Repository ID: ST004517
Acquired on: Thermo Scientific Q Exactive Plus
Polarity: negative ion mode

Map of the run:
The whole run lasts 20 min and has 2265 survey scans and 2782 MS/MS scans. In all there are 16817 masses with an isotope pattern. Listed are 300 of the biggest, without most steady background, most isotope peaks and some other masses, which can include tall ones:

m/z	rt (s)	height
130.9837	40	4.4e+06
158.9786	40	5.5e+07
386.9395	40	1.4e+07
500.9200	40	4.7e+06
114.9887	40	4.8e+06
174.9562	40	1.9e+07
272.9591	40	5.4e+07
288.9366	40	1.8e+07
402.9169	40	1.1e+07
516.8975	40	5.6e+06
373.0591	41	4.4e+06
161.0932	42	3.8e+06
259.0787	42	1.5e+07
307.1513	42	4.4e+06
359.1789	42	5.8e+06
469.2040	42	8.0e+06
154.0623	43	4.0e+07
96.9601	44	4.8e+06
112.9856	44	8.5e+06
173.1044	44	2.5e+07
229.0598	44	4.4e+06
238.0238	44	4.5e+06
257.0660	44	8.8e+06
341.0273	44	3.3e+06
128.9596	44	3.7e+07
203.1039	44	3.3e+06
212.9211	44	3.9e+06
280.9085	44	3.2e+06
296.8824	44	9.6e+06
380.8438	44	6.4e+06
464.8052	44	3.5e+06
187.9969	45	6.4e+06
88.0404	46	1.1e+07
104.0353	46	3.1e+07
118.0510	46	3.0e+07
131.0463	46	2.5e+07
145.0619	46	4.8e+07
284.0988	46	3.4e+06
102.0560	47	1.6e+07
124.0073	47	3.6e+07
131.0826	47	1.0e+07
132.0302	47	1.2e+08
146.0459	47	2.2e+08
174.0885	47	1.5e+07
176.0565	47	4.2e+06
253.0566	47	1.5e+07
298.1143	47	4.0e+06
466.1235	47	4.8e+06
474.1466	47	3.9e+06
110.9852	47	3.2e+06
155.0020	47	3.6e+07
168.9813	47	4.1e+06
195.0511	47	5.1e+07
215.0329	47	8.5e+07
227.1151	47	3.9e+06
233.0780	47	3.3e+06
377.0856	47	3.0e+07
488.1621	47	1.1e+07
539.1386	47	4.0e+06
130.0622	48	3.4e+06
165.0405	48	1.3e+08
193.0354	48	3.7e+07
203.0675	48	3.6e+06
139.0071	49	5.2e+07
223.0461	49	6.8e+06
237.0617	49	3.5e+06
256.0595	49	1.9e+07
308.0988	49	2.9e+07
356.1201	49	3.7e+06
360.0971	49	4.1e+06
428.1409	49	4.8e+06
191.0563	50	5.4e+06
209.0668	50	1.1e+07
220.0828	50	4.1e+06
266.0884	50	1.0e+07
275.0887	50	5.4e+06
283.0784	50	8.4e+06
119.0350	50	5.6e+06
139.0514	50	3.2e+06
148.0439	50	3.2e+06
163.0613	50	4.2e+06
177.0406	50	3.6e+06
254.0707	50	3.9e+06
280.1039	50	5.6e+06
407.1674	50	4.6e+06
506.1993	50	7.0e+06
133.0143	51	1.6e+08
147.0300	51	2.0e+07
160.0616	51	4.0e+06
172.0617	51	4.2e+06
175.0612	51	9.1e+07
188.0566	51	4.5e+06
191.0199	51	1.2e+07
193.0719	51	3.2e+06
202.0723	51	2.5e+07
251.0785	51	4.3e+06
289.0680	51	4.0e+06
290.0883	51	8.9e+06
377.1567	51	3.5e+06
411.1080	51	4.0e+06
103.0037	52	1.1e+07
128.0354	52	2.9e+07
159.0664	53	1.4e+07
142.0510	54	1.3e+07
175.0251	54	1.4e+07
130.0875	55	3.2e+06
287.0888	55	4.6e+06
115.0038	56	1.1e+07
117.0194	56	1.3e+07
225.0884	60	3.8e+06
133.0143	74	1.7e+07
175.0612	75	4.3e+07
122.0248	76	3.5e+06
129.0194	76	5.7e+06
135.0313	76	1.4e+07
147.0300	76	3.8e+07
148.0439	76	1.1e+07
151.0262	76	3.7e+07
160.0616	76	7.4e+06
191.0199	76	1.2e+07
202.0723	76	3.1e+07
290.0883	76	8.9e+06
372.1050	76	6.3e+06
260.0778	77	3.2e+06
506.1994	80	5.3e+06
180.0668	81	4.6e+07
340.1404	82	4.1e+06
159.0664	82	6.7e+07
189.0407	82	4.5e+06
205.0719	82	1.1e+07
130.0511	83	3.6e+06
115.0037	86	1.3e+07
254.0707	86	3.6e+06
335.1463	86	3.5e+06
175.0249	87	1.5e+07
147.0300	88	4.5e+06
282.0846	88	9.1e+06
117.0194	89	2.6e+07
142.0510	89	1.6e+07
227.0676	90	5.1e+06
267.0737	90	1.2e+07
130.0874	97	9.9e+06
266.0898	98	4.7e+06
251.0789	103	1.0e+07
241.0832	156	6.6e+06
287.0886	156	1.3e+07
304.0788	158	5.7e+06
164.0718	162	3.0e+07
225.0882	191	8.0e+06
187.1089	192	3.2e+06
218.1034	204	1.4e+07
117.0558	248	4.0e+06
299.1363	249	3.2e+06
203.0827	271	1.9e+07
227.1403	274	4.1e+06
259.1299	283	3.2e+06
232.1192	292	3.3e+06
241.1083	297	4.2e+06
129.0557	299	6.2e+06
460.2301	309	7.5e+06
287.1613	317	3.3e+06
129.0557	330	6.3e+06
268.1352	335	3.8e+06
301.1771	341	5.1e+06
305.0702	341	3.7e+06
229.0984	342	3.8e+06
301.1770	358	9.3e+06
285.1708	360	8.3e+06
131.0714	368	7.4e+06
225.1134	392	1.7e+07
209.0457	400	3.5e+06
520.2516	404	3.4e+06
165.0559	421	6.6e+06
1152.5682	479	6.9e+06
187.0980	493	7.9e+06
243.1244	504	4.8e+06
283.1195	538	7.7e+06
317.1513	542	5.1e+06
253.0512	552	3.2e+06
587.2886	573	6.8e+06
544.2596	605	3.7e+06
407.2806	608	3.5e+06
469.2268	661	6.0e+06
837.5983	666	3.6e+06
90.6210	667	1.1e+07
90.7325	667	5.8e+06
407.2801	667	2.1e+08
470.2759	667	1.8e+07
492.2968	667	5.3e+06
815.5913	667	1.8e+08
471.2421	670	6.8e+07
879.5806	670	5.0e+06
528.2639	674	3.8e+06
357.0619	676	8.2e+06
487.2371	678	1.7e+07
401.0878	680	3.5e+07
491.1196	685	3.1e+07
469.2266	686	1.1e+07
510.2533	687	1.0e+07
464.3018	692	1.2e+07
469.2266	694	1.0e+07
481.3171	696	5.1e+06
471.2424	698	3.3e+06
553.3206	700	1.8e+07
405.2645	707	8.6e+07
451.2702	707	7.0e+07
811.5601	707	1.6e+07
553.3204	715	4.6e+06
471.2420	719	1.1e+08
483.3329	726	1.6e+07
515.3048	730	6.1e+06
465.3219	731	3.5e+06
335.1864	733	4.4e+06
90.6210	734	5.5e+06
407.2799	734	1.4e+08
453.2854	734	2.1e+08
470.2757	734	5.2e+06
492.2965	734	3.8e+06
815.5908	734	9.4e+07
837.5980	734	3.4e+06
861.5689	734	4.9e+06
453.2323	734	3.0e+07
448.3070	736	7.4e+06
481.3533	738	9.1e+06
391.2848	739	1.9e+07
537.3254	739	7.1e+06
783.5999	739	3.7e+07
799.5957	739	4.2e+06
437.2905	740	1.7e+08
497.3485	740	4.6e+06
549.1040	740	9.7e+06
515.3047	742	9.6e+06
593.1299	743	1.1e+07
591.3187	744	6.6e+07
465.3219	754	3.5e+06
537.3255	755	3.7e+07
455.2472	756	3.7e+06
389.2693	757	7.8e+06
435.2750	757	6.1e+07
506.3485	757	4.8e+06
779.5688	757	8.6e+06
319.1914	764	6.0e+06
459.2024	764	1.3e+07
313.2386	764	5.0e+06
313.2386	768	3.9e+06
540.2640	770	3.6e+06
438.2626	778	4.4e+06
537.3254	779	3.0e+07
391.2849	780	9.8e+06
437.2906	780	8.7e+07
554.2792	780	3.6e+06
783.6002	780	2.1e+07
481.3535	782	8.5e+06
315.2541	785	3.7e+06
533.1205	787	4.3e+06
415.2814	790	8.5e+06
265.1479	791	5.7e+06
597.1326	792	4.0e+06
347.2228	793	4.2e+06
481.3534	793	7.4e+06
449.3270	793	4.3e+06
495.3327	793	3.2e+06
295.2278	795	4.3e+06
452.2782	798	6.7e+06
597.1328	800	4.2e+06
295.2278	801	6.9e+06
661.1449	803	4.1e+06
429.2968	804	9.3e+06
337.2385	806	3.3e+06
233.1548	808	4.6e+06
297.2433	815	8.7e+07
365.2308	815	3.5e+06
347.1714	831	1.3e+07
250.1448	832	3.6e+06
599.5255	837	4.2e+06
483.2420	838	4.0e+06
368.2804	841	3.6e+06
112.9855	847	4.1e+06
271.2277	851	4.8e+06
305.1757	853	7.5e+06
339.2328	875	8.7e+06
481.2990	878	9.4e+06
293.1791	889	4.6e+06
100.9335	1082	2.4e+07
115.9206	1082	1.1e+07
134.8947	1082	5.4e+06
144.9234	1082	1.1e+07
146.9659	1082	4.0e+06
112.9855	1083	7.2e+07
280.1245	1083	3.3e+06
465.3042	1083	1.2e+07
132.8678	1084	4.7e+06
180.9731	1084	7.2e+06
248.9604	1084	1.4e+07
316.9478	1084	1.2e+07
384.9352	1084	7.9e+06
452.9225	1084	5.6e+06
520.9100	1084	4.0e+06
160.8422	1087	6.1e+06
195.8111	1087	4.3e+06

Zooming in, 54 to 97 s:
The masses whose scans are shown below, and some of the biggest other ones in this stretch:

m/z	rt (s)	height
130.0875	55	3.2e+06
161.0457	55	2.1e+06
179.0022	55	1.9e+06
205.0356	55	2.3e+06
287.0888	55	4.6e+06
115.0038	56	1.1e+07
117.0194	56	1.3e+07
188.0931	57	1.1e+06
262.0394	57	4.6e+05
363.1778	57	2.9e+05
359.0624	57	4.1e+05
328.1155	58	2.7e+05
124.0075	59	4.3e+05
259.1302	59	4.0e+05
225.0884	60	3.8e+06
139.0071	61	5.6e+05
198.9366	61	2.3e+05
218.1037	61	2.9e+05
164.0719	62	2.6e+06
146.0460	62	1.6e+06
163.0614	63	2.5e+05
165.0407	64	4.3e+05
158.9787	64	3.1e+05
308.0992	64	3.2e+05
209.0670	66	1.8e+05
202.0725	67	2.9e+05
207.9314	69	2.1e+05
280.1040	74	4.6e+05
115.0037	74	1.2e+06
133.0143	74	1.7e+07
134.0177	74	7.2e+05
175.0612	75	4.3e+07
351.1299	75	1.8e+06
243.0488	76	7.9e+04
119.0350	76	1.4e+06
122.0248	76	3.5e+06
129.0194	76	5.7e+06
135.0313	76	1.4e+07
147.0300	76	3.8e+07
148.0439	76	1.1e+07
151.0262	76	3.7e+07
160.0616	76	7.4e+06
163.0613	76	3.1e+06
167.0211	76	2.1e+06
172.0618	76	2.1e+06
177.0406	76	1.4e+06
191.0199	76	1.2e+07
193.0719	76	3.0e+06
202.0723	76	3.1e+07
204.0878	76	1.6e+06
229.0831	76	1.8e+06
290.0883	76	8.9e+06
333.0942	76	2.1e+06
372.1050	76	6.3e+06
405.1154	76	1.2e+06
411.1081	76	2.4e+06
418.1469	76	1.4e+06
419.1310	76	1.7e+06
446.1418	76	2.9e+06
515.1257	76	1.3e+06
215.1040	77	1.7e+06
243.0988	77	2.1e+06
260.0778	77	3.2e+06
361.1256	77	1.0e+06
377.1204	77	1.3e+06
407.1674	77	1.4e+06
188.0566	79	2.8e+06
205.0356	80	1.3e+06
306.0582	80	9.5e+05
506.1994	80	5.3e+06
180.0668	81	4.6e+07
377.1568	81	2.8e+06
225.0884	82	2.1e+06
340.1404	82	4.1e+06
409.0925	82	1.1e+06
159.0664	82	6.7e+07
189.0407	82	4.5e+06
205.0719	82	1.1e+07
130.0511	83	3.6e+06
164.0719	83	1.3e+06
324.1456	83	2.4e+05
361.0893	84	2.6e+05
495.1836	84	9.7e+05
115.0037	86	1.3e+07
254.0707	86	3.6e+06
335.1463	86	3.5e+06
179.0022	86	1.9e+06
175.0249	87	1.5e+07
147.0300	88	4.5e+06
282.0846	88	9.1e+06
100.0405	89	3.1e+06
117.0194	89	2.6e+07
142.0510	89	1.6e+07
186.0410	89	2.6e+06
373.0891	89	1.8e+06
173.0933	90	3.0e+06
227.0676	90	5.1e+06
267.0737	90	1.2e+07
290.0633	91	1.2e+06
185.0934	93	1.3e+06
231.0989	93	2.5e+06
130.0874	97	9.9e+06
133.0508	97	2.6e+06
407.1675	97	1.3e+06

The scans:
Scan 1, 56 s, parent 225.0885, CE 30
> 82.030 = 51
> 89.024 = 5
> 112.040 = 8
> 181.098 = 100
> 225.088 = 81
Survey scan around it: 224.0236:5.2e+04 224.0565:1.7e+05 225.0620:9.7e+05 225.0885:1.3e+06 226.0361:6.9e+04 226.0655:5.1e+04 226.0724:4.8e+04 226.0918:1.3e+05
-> [M-H]- of C10H14N2O4; a weak lead is PyroGlu-Pro, O=C1CCC(C(=O)N2CCCC2C(=O)O)N1 or something close to it.
Assigned peaks: m/z 82.030 C4H4NO-; m/z 89.024 C3H5O3-; m/z 112.040 C5H6NO2-; m/z 181.098 C9H13N2O2-; m/z 225.088 C10H13N2O4- precursor

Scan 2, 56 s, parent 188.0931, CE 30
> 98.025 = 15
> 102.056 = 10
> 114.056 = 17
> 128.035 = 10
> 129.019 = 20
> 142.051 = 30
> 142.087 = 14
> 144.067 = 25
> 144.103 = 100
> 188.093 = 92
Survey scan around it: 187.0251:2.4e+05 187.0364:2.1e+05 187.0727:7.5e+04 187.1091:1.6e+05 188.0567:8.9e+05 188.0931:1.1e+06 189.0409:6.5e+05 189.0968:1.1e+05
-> Composition C8H14NO4-; not identified further.
Assigned peaks: m/z 98.025 C4H4NO2-; m/z 102.056 C4H8NO2-; m/z 114.056 C5H8NO2-; m/z 128.035 C5H6NO3-; m/z 129.019 C5H5O4-; m/z 142.051 C6H8NO3-; m/z 142.087 C7H12NO2-; m/z 144.067 C6H10NO3-; m/z 144.103 C7H14NO2-; m/z 188.093 C8H14NO4- precursor

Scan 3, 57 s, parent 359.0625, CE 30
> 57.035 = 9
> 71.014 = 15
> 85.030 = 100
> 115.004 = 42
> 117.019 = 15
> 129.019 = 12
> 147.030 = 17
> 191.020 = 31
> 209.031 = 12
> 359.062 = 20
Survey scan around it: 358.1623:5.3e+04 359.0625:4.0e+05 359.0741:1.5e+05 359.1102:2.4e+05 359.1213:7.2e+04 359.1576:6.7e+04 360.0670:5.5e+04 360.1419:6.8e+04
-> C14H15O11-; most likely C14H16O11 as [M-H]-. No structure assigned. Likely class: Organooxygen compounds.
Assigned peaks: m/z 57.035 C3H5O-; m/z 71.014 C3H3O2-; m/z 85.030 C4H5O2-; m/z 115.004 C4H3O4-; m/z 117.019 C4H5O4-; m/z 129.019 C5H5O4-; m/z 147.030 C5H7O5-; m/z 191.020 C6H7O7-; m/z 209.031 C6H9O8-; m/z 359.062 C14H15O11- precursor
Candidates for C14H16O11 [M-H]-, with the chance of each: 0.19 COc1cc(C(=O)OC(C(=O)O)C(O)C(O)C(O)C(=O)O)ccc1O (in silico); 0.81 not listed

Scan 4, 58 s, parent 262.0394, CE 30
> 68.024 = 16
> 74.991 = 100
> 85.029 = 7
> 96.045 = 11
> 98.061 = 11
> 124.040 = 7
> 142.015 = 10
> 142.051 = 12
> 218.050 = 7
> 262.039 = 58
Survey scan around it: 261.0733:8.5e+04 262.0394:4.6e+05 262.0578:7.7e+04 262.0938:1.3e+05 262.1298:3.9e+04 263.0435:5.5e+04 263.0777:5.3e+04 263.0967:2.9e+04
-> C9H12NO6S-; most likely C9H13NO6S as [M-H]-. No structure assigned. Likely class: Carboxylic acids and derivatives.
Assigned peaks: m/z 74.991 C2H3OS-; m/z 85.029 C4H5O2-; m/z 96.045 C5H6NO-; m/z 98.061 C5H8NO-; m/z 124.040 C6H6NO2-; m/z 142.015 C5H4NO4-; m/z 142.051 C6H8NO3-; m/z 218.050 C8H12NO4S-; m/z 262.039 C9H12NO6S- precursor

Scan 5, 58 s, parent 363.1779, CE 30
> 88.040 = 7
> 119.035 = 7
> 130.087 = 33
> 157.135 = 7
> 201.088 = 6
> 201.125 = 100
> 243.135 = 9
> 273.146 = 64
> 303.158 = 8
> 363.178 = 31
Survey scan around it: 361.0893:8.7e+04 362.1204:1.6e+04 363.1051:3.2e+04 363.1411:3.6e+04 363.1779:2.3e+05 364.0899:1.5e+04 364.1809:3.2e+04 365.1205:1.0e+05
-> C15H27N2O8-; most likely C15H28N2O8 as [M-H]-. No structure assigned. Likely class: Carboxylic acids and derivatives.
Assigned peaks: m/z 88.040 C3H6NO2-; m/z 119.035 C4H7O4-; m/z 130.087 C6H12NO2-; m/z 157.135 C8H17N2O-; m/z 201.088 C8H13N2O4-; m/z 201.125 C9H17N2O3-; m/z 243.135 C11H19N2O4-; m/z 273.146 C12H21N2O5-; m/z 363.178 C15H27N2O8- precursor

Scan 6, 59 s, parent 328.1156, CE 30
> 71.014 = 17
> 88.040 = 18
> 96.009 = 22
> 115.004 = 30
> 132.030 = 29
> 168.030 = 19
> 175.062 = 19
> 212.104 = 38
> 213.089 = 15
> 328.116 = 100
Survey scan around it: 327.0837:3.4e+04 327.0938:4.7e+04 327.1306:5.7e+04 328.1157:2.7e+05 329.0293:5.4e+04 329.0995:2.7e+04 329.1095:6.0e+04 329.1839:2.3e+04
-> Composition C13H18N3O7-; not identified further.
Assigned peaks: m/z 71.014 C3H3O2-; m/z 88.040 C3H6NO2-; m/z 96.009 C4H2NO2-; m/z 115.004 C4H3O4-; m/z 132.030 C4H6NO4-; m/z 168.030 C7H6NO4-; m/z 175.062 C7H11O5-; m/z 212.104 C9H14N3O3-; m/z 213.089 C9H13N2O4-; m/z 328.116 C13H18N3O7- precursor

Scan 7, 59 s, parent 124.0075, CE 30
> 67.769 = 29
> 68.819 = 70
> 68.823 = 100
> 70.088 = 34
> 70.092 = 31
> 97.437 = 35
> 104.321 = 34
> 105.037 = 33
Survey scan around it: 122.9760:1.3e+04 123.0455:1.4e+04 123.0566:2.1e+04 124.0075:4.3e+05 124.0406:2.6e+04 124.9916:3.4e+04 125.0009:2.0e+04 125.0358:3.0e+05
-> Composition C2H6NO3S-; not identified further. Much of the strong signal is not assigned to this ion.

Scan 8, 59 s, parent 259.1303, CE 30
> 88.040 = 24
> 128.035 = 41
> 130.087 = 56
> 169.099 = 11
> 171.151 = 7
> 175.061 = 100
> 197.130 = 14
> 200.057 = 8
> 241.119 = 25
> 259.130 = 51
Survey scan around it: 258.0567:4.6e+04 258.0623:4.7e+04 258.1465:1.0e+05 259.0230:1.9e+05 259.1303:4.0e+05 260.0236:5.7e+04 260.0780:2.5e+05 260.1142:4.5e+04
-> Composition C11H19N2O5-; not identified further.
Assigned peaks: m/z 88.040 C3H6NO2-; m/z 128.035 C5H6NO3-; m/z 130.087 C6H12NO2-; m/z 169.099 C8H13N2O2-; m/z 171.151 C9H19N2O-; m/z 175.061 C7H11O5-; m/z 197.130 C10H17N2O2-; m/z 200.057 C8H10NO5-; m/z 241.119 C11H17N2O4-; m/z 259.130 C11H19N2O5- precursor

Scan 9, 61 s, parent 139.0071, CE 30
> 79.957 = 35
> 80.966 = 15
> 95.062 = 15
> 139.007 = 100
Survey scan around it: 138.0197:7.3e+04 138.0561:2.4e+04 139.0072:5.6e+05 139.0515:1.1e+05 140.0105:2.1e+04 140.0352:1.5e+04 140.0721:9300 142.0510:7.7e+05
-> [M-H]- of C3H8O4S, probably 3-hydroxypropane-1-sulfonic acid, O=S(=O)(O)CCCO. Likely class: Organic sulfonic acids and derivatives.
Assigned peaks: m/z 80.966 HO3S-; m/z 139.007 C3H7O4S- precursor
Candidates for C3H8O4S [M-H]-, with the chance of each: 0.78 3-hydroxypropane-1-sulfonic acid, O=S(=O)(O)CCCO; 0.22 not listed

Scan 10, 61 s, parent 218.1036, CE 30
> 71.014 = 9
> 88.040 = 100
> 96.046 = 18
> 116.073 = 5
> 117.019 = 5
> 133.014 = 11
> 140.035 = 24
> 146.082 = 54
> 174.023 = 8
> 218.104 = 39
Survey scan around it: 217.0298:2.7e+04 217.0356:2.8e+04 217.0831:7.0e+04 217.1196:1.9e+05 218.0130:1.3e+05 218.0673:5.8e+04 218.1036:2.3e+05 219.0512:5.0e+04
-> Level 3: C9H17NO5 | [M-H]- | pantothenic acid or isomer | CC(C)(CO)C(O)C(=O)NCCC(=O)O.
Assigned peaks: m/z 71.014 C3H3O2-; m/z 88.040 C3H6NO2-; m/z 116.073 C5H10NO2-; m/z 146.082 C6H12NO3-; m/z 218.104 C9H16NO5- precursor

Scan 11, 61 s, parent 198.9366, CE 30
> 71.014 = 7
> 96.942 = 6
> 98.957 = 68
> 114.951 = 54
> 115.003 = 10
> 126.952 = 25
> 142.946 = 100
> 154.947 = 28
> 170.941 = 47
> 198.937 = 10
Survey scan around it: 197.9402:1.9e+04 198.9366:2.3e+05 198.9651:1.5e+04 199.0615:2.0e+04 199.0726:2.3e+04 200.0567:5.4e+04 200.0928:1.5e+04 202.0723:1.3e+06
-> Likely inorganic or metal-containing ion.

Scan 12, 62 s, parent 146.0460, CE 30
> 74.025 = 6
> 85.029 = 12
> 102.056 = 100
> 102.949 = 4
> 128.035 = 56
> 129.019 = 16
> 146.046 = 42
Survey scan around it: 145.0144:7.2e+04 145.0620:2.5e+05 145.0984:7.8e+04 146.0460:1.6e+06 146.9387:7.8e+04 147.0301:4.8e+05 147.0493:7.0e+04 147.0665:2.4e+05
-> Composition C5H8NO4-; not identified further. Possibly formed in the source.
Assigned peaks: m/z 74.025 C2H4NO2-; m/z 85.029 C4H5O2-; m/z 102.056 C4H8NO2-; m/z 128.035 C5H6NO3-; m/z 129.019 C5H5O4-; m/z 146.046 C5H8NO4- precursor

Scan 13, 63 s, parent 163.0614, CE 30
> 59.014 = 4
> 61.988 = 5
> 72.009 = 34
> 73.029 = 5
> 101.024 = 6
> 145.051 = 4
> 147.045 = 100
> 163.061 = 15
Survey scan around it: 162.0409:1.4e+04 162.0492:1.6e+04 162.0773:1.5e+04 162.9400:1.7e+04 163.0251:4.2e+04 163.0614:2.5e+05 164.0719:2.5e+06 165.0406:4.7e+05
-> Composition C6H11O5-; not identified further. Much of the strong signal is not assigned to this ion.

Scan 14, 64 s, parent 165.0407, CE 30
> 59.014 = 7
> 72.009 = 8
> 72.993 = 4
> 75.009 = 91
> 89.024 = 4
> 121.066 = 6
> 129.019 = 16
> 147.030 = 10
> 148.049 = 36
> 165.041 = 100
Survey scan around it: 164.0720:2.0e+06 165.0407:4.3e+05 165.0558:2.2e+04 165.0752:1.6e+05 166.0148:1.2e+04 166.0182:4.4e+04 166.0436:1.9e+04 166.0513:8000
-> Composition C5H9O6-; not identified further. Likely class: Organooxygen compounds.
Assigned peaks: m/z 59.014 C2H3O2-; m/z 72.993 C2HO3-; m/z 75.009 C2H3O3-; m/z 89.024 C3H5O3-; m/z 129.019 C5H5O4-; m/z 147.030 C5H7O5-; m/z 165.041 C5H9O6- precursor

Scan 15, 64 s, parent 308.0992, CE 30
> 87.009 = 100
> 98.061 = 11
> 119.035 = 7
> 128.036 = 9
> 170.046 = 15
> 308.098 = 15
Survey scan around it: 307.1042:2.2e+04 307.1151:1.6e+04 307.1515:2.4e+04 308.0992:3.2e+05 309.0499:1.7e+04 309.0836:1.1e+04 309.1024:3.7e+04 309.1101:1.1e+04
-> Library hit: N-acetylneuraminate; C11H19NO9; [M-H]-; CC(=O)NC1C(O)CC(O)(C(=O)O)OC1C(O)C(O)CO. Alternative with the same formula: Aceneuramic acid (CC(=O)NC(C(O)CC(=O)C(=O)O)C(O)C(O)C(O)CO). Class: Organic oxygen compounds > Organooxygen compounds.
Assigned peaks: m/z 87.009 C3H3O3-; m/z 98.061 C5H8NO-; m/z 119.035 C4H7O4-; m/z 170.046 C7H8NO4-; m/z 308.098 C11H18NO9- precursor

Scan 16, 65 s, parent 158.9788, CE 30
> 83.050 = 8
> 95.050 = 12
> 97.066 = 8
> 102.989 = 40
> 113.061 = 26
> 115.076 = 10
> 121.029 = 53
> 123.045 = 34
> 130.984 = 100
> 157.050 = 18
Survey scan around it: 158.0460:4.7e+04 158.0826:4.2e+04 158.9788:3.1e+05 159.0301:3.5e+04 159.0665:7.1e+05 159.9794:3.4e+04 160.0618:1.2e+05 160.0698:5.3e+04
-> Reads as magnesium adduct ion (MgC3H3O6-). This scan alone may not settle the call. The spectrum may be mixed.

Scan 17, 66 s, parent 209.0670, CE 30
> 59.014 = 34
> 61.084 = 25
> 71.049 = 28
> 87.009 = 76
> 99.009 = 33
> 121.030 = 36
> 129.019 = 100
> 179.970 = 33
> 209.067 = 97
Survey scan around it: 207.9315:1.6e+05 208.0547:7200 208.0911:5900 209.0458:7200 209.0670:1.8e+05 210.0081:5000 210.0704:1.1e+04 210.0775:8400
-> Composition C7H13O7-; not identified further.
Assigned peaks: m/z 59.014 C2H3O2-; m/z 87.009 C3H3O3-; m/z 99.009 C4H3O3-; m/z 129.019 C5H5O4-; m/z 209.067 C7H13O7- precursor

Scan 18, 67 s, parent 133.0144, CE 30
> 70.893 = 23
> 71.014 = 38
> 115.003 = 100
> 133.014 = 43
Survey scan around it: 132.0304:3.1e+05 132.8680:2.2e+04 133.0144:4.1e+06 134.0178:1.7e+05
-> Composition C4H5O5-; not identified further.
Assigned peaks: m/z 71.014 C3H3O2-; m/z 115.003 C4H3O4-; m/z 133.014 C4H5O5- precursor
Candidates for C4H6O5 [M-H]-, with the chance of each: 0.31 Malic acid, O=C(O)CC(O)C(=O)O; 0.04 2,3-dihydroxy-4-oxobutanoic acid, O=CC(O)C(O)C(=O)O; 0.65 not listed

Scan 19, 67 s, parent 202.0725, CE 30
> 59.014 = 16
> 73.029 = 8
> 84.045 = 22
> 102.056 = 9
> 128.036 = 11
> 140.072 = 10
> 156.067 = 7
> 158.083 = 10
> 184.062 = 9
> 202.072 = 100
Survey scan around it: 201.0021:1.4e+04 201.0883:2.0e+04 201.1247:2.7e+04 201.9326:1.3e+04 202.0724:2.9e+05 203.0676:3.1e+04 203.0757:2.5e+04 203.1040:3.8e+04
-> Composition C8H12NO5-; not identified further.
Assigned peaks: m/z 59.014 C2H3O2-; m/z 73.029 C3H5O2-; m/z 84.045 C4H6NO-; m/z 102.056 C4H8NO2-; m/z 128.036 C5H6NO3-; m/z 140.072 C7H10NO2-; m/z 156.067 C7H10NO3-; m/z 158.083 C7H12NO3-; m/z 184.062 C8H10NO4-; m/z 202.072 C8H12NO5- precursor

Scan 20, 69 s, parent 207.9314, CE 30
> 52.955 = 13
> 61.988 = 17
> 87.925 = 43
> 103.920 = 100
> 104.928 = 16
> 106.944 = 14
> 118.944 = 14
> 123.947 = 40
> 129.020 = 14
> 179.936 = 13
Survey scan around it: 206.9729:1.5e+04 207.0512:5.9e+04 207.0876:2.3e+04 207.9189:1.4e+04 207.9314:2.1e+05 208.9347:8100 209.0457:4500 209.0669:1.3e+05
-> Likely inorganic or metal-containing ion.

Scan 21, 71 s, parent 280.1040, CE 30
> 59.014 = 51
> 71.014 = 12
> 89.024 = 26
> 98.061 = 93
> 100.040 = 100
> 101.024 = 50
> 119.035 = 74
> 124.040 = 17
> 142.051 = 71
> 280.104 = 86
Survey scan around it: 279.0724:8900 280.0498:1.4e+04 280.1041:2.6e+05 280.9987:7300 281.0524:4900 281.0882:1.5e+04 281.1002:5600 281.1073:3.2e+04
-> Composition C10H18NO8-; not identified further.
Assigned peaks: m/z 59.014 C2H3O2-; m/z 71.014 C3H3O2-; m/z 89.024 C3H5O3-; m/z 98.061 C5H8NO-; m/z 100.040 C4H6NO2-; m/z 101.024 C4H5O3-; m/z 119.035 C4H7O4-; m/z 124.040 C6H6NO2-; m/z 142.051 C6H8NO3-; m/z 280.104 C10H18NO8- precursor

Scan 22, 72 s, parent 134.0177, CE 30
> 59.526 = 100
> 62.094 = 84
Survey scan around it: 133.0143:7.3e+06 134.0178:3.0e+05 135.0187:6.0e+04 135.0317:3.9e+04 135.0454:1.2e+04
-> Ion formula probably C4H5O5-. What was isolated is the M+1 isotope of that ion.

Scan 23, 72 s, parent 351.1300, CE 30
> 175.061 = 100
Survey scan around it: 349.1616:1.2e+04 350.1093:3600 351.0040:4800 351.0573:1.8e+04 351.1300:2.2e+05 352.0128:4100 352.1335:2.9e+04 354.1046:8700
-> Composition C14H23O10-; not identified further.
Assigned peaks: m/z 175.061 C7H11O5-

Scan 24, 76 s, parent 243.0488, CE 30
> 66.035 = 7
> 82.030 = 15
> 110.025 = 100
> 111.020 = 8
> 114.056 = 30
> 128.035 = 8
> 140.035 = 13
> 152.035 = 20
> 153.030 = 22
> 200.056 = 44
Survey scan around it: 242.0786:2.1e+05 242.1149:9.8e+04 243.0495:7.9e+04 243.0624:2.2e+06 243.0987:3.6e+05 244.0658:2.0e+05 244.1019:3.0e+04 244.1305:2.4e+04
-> Ion formula probably C8H12NaO7-. Another ion of the same compound would help confirm this. Much of the strong signal is not assigned to this ion. The spectrum may be mixed.

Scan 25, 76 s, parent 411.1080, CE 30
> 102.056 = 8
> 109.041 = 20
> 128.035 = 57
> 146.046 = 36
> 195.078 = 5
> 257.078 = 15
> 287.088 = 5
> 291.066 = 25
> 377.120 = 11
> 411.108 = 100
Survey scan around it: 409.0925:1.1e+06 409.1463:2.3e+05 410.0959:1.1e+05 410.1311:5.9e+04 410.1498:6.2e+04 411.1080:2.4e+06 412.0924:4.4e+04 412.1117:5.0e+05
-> Formula candidates: C16H20N4O7P-, score 0.43; C14H23N2O10S-, score 0.36. Precursor loses H2S to 377.120.

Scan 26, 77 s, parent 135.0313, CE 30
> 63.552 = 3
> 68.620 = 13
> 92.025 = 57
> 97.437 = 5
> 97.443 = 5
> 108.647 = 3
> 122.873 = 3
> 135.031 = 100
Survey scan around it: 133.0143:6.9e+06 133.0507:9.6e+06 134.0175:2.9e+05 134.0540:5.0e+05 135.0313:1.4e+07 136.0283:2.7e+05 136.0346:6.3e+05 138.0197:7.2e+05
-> Composition C5H3N4O-; not identified further. This scan alone may not settle the call.
Assigned peaks: m/z 92.025 C4H2N3-; m/z 135.031 C5H3N4O- precursor

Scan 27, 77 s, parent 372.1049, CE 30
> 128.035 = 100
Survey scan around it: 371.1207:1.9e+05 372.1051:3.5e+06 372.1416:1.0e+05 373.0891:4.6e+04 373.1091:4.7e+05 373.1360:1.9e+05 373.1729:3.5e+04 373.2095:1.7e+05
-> C14H18N3O9-; most likely C14H19N3O9 as [M-H]-. No structure assigned. This scan alone may not settle the call.
Assigned peaks: m/z 128.035 C5H6NO3-

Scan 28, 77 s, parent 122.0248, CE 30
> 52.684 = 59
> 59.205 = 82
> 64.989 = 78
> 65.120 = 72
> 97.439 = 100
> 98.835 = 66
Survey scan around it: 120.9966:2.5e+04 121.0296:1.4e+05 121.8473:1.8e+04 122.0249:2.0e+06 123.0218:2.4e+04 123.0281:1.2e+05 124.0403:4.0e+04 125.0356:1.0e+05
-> Ion formula probably C6H4NO2-. This scan alone may not settle the call. Much of the strong signal is not assigned to this ion.

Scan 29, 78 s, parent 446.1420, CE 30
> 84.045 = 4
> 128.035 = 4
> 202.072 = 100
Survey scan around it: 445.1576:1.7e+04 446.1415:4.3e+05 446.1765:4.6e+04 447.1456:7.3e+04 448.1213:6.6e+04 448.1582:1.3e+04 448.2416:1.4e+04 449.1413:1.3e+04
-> Formula candidates: C26H21FNO5-, score 0.30.

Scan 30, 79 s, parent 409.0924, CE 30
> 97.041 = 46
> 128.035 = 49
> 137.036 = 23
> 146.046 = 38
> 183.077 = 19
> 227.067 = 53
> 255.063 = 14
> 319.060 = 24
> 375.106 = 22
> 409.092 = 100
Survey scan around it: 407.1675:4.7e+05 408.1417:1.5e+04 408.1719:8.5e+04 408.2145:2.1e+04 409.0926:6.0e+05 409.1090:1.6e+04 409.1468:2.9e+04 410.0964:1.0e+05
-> Formula candidates: C16H18N4O7P-, score 0.33.

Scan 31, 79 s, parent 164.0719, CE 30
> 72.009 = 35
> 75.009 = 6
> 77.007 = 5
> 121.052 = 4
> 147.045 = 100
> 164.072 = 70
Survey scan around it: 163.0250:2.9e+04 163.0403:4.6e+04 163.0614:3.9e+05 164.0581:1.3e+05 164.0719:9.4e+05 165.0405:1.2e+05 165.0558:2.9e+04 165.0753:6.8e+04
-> Level 2: Phenylalanine | C9H11NO2 | [M-H]- | NC(Cc1ccccc1)C(=O)O. (Organic acids and derivatives / Carboxylic acids and derivatives).
Assigned peaks: m/z 72.009 C2H2NO2-; m/z 147.045 C9H7O2-; m/z 164.072 C9H10NO2- precursor

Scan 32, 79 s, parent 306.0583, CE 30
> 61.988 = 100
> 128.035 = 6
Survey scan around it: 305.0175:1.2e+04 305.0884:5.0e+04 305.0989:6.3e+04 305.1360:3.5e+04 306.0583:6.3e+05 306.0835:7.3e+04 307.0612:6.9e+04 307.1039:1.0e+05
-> Formula candidates: C9H12N3O9-, score 0.81; C15H10F2NO4-, score 0.17.

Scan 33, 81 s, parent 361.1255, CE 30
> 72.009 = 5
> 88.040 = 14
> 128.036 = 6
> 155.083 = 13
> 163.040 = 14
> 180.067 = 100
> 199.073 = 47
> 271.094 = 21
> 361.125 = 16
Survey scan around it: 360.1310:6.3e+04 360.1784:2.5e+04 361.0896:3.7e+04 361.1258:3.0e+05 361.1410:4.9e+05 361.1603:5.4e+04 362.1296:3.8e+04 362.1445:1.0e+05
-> Ion formula probably C14H21N2O9-. The spectrum may be mixed.
Assigned peaks: m/z 72.009 C2H2NO2-; m/z 88.040 C3H6NO2-; m/z 128.036 C5H6NO3-; m/z 155.083 C7H11N2O2-; m/z 163.040 C9H7O3-; m/z 180.067 C9H10NO3-; m/z 199.073 C8H11N2O4-; m/z 271.094 C11H15N2O6-; m/z 361.125 C14H21N2O9- precursor
Candidates for C14H22N2O9 [M-H]-, with the chance of each: 0.10 Imidazole-derived cellobiose, OCC1OC(OC2C(O)C(O)c3nccn3C2CO)C(O)C(O)C1O; 0.90 not listed

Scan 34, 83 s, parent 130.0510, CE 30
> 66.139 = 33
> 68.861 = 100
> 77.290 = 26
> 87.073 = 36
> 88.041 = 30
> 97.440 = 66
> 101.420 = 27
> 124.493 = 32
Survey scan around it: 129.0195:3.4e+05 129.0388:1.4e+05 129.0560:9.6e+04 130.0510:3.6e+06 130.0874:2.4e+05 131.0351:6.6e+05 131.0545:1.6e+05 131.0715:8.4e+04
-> Ion formula probably C5H8NO3-. Possibly formed in the source. Much of the strong signal is not assigned to this ion.

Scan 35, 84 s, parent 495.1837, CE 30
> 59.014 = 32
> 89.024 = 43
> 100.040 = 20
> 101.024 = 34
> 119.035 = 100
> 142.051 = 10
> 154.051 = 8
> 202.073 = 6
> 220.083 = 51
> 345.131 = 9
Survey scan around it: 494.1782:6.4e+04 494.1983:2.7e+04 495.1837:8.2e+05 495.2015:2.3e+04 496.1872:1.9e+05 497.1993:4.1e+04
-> [M-H]- of C19H32N2O13; best candidate, uncertain: (NAG)(NAM)-None, CC(=O)NC1C(OC2C(CO)OC(O)C(NC(C)=O)C2OC(C)C(=O)O)OC(CO)C(O)C1O. Likely class: Organooxygen compounds.
Assigned peaks: m/z 59.014 C2H3O2-; m/z 89.024 C3H5O3-; m/z 100.040 C4H6NO2-; m/z 101.024 C4H5O3-; m/z 119.035 C4H7O4-; m/z 142.051 C6H8NO3-; m/z 154.051 C7H8NO3-; m/z 220.083 C8H14NO6-; m/z 345.131 C14H21N2O8-
Candidates for C19H32N2O13 [M-H]-, with the chance of each: 0.55 (NAG)(NAM)-None, CC(=O)NC1C(OC2C(CO)OC(O)C(NC(C)=O)C2OC(C)C(=O)O)OC(CO)C(O)C1O; 0.06 CC(=O)NC(C=O)C(OC(C)C(=O)O)C(OC1OC(CO)C(O)C(O)C1NC(C)=O)C(O)CO; 0.04 CC(=O)NC1C(OC2C(O)C(CO)OC(OC(C=O)CO)C2NC(C)=O)OC(CO)C(O)C1O; 0.03 CCOC(=O)CC(=O)NC1C(O)OC(CO)C(OC2OC(CO)C(O)C(O)C2NC(C)=O)C1O; 0.03 CC(=O)NC1C(O)OC(CO)C(O)C1OC(C)(C(=O)O)C1OC(CO)C(O)C(O)C1NC(C)=O; 0.29 not listed

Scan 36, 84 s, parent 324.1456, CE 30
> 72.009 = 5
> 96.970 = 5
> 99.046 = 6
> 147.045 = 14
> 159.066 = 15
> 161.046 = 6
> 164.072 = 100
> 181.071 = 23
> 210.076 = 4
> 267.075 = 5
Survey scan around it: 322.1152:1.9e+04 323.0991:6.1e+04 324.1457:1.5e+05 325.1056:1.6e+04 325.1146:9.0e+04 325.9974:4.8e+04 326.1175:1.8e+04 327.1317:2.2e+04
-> Composition C16H22NO6-; not identified further. Likely class: Carboxylic acids and derivatives.
Assigned peaks: m/z 72.009 C2H2NO2-; m/z 99.046 C5H7O2-; m/z 147.045 C9H7O2-; m/z 159.066 C7H11O4-; m/z 161.046 C6H9O5-; m/z 164.072 C9H10NO2-; m/z 181.071 C6H13O6-; m/z 210.076 C10H12NO4-

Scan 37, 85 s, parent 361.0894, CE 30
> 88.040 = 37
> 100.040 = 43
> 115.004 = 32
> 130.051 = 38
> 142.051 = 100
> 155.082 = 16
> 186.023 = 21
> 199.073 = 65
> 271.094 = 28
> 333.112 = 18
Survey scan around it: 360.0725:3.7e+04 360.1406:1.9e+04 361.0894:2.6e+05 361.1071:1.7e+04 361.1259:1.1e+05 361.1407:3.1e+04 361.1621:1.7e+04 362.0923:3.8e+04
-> Formula C13H18N2O10 ([M-H]-), rings plus double bonds: 6. No structure assigned.
Assigned peaks: m/z 88.040 C3H6NO2-; m/z 100.040 C4H6NO2-; m/z 115.004 C4H3O4-; m/z 130.051 C5H8NO3-; m/z 142.051 C6H8NO3-; m/z 155.082 C7H11N2O2-; m/z 199.073 C8H11N2O4-; m/z 271.094 C11H15N2O6-

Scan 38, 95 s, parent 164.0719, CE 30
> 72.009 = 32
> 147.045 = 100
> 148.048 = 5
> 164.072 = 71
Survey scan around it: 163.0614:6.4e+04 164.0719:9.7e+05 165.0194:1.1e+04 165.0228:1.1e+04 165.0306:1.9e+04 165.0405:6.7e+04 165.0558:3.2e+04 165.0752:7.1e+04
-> Neutral formula C9H11NO2 ([M-H]-); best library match Phenylalanine, SMILES C(=O)(O)C(N)Cc1ccccc1.
Assigned peaks: m/z 72.009 C2H2NO2-; m/z 147.045 C9H7O2-; m/z 164.072 C9H10NO2- precursor

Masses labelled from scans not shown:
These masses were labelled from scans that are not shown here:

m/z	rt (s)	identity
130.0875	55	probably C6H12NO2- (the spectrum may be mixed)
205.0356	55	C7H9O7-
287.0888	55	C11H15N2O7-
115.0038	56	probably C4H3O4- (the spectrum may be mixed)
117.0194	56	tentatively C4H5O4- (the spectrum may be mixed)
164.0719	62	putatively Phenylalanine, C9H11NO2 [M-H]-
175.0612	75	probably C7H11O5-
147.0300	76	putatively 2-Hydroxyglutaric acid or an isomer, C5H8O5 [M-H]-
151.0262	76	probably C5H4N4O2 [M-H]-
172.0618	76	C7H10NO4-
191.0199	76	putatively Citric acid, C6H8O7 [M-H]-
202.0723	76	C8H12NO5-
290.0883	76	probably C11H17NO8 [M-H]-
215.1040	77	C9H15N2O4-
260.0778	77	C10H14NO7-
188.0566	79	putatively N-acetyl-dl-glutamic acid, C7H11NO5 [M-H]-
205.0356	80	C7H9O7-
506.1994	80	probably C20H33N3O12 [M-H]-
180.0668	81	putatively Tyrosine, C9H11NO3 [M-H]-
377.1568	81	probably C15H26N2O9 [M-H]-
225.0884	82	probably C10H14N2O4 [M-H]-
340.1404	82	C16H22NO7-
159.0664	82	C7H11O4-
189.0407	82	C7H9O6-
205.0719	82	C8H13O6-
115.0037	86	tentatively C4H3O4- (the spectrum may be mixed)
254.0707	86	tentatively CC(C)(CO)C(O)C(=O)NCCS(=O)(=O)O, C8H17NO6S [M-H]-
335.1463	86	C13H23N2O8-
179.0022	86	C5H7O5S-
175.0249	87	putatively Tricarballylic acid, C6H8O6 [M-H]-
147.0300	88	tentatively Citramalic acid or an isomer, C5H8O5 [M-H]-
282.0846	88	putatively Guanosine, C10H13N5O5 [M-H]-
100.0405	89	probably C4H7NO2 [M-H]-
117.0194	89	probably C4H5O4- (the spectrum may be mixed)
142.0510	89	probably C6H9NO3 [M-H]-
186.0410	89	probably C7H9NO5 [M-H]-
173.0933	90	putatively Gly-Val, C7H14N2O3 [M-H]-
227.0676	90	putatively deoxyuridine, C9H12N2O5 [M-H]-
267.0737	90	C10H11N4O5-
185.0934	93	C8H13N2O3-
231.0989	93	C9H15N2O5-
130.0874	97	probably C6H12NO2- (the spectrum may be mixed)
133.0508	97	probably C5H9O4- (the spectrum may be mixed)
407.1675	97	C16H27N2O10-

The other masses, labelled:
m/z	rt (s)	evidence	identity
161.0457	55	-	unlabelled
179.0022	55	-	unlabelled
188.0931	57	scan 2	C8H14NO4-
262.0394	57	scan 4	probably C9H13NO6S [M-H]-
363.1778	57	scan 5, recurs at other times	probably C15H28N2O8 [M-H]- (perhaps background, or a peak's tail)
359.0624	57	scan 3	probably C14H16O11 [M-H]-
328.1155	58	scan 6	C13H18N3O7-
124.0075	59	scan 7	probably C2H6NO3S- (the spectrum may be mixed)
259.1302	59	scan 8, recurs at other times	C11H19N2O5- (perhaps background, or a peak's tail)
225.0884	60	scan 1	tentatively PyroGlu-Pro or an isomer, C10H14N2O4 [M-H]-
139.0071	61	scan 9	likely 3-hydroxypropane-1-sulfonic acid, C3H8O4S [M-H]-
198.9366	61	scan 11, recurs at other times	probably an inorganic or metal-containing ion (perhaps background, or a peak's tail)
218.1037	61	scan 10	tentatively pantothenic acid or an isomer, C9H17NO5 [M-H]-
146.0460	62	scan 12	C5H8NO4-
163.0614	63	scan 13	probably C6H11O5- (the spectrum may be mixed)
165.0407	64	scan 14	C5H9O6-
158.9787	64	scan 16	probably a magnesium adduct ion
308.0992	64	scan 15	putatively N-acetylneuraminate or an isomer, C11H19NO9 [M-H]-
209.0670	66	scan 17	C7H13O7-
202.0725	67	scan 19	C8H12NO5-
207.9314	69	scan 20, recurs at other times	probably an inorganic or metal-containing ion (perhaps background, or a peak's tail)
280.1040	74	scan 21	C10H18NO8-
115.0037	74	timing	probably an in-source fragment of the molecule that gives 133.0143 (C4H5O5-)
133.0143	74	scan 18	C4H5O5-
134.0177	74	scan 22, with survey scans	probably an isotope peak of 133.0143
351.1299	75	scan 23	C14H23O10-
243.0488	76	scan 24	tentatively C8H12NaO7- (the spectrum may be mixed)
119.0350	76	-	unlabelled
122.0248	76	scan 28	tentatively C6H4NO2- (the spectrum may be mixed)
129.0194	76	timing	probably [M-H-H2O]- of the molecule that gives 147.0300 (putatively 2-Hydroxyglutaric acid or an isomer)
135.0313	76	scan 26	probably C5H3N4O-
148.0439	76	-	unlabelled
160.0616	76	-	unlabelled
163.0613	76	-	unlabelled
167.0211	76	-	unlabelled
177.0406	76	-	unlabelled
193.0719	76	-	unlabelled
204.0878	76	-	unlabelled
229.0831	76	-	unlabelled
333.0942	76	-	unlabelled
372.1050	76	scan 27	probably C14H19N3O9 [M-H]-
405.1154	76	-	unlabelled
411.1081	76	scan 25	unlabelled
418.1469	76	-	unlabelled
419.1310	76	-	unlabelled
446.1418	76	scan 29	unlabelled
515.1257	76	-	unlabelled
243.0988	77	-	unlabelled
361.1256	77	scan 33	tentatively C14H21N2O9- (the spectrum may be mixed)
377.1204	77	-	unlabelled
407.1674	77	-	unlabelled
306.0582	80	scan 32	unlabelled
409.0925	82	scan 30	unlabelled
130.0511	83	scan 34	tentatively C5H8NO3- (the spectrum may be mixed)
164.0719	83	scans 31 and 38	putatively Phenylalanine, C9H11NO2 [M-H]-
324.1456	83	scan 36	C16H22NO6-
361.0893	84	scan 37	probably C13H18N2O10 [M-H]-
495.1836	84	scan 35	tentatively (NAG)(NAM)-None, C19H32N2O13 [M-H]-
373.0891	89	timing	probably [2M-H]- of the molecule that gives 186.0410 (C7H9NO5)
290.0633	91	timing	probably [M+NO3]- of the molecule that gives 227.0676 (putatively deoxyuridine)

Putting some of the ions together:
- At 76 s, 2 masses probably come from one molecule, putatively 2-Hydroxyglutaric acid or an isomer (C5H8O5): 147.0300 [M-H]- and 129.0194 [M-H-H2O]-.
- At 89 s, 2 masses probably come from one molecule, C7H9NO5: 186.0410 [M-H]- and 373.0891 [2M-H]-.
- At 90 s, 2 masses probably come from one molecule, putatively deoxyuridine (C9H12N2O5): 227.0676 [M-H]- and 290.0633 [M+NO3]-.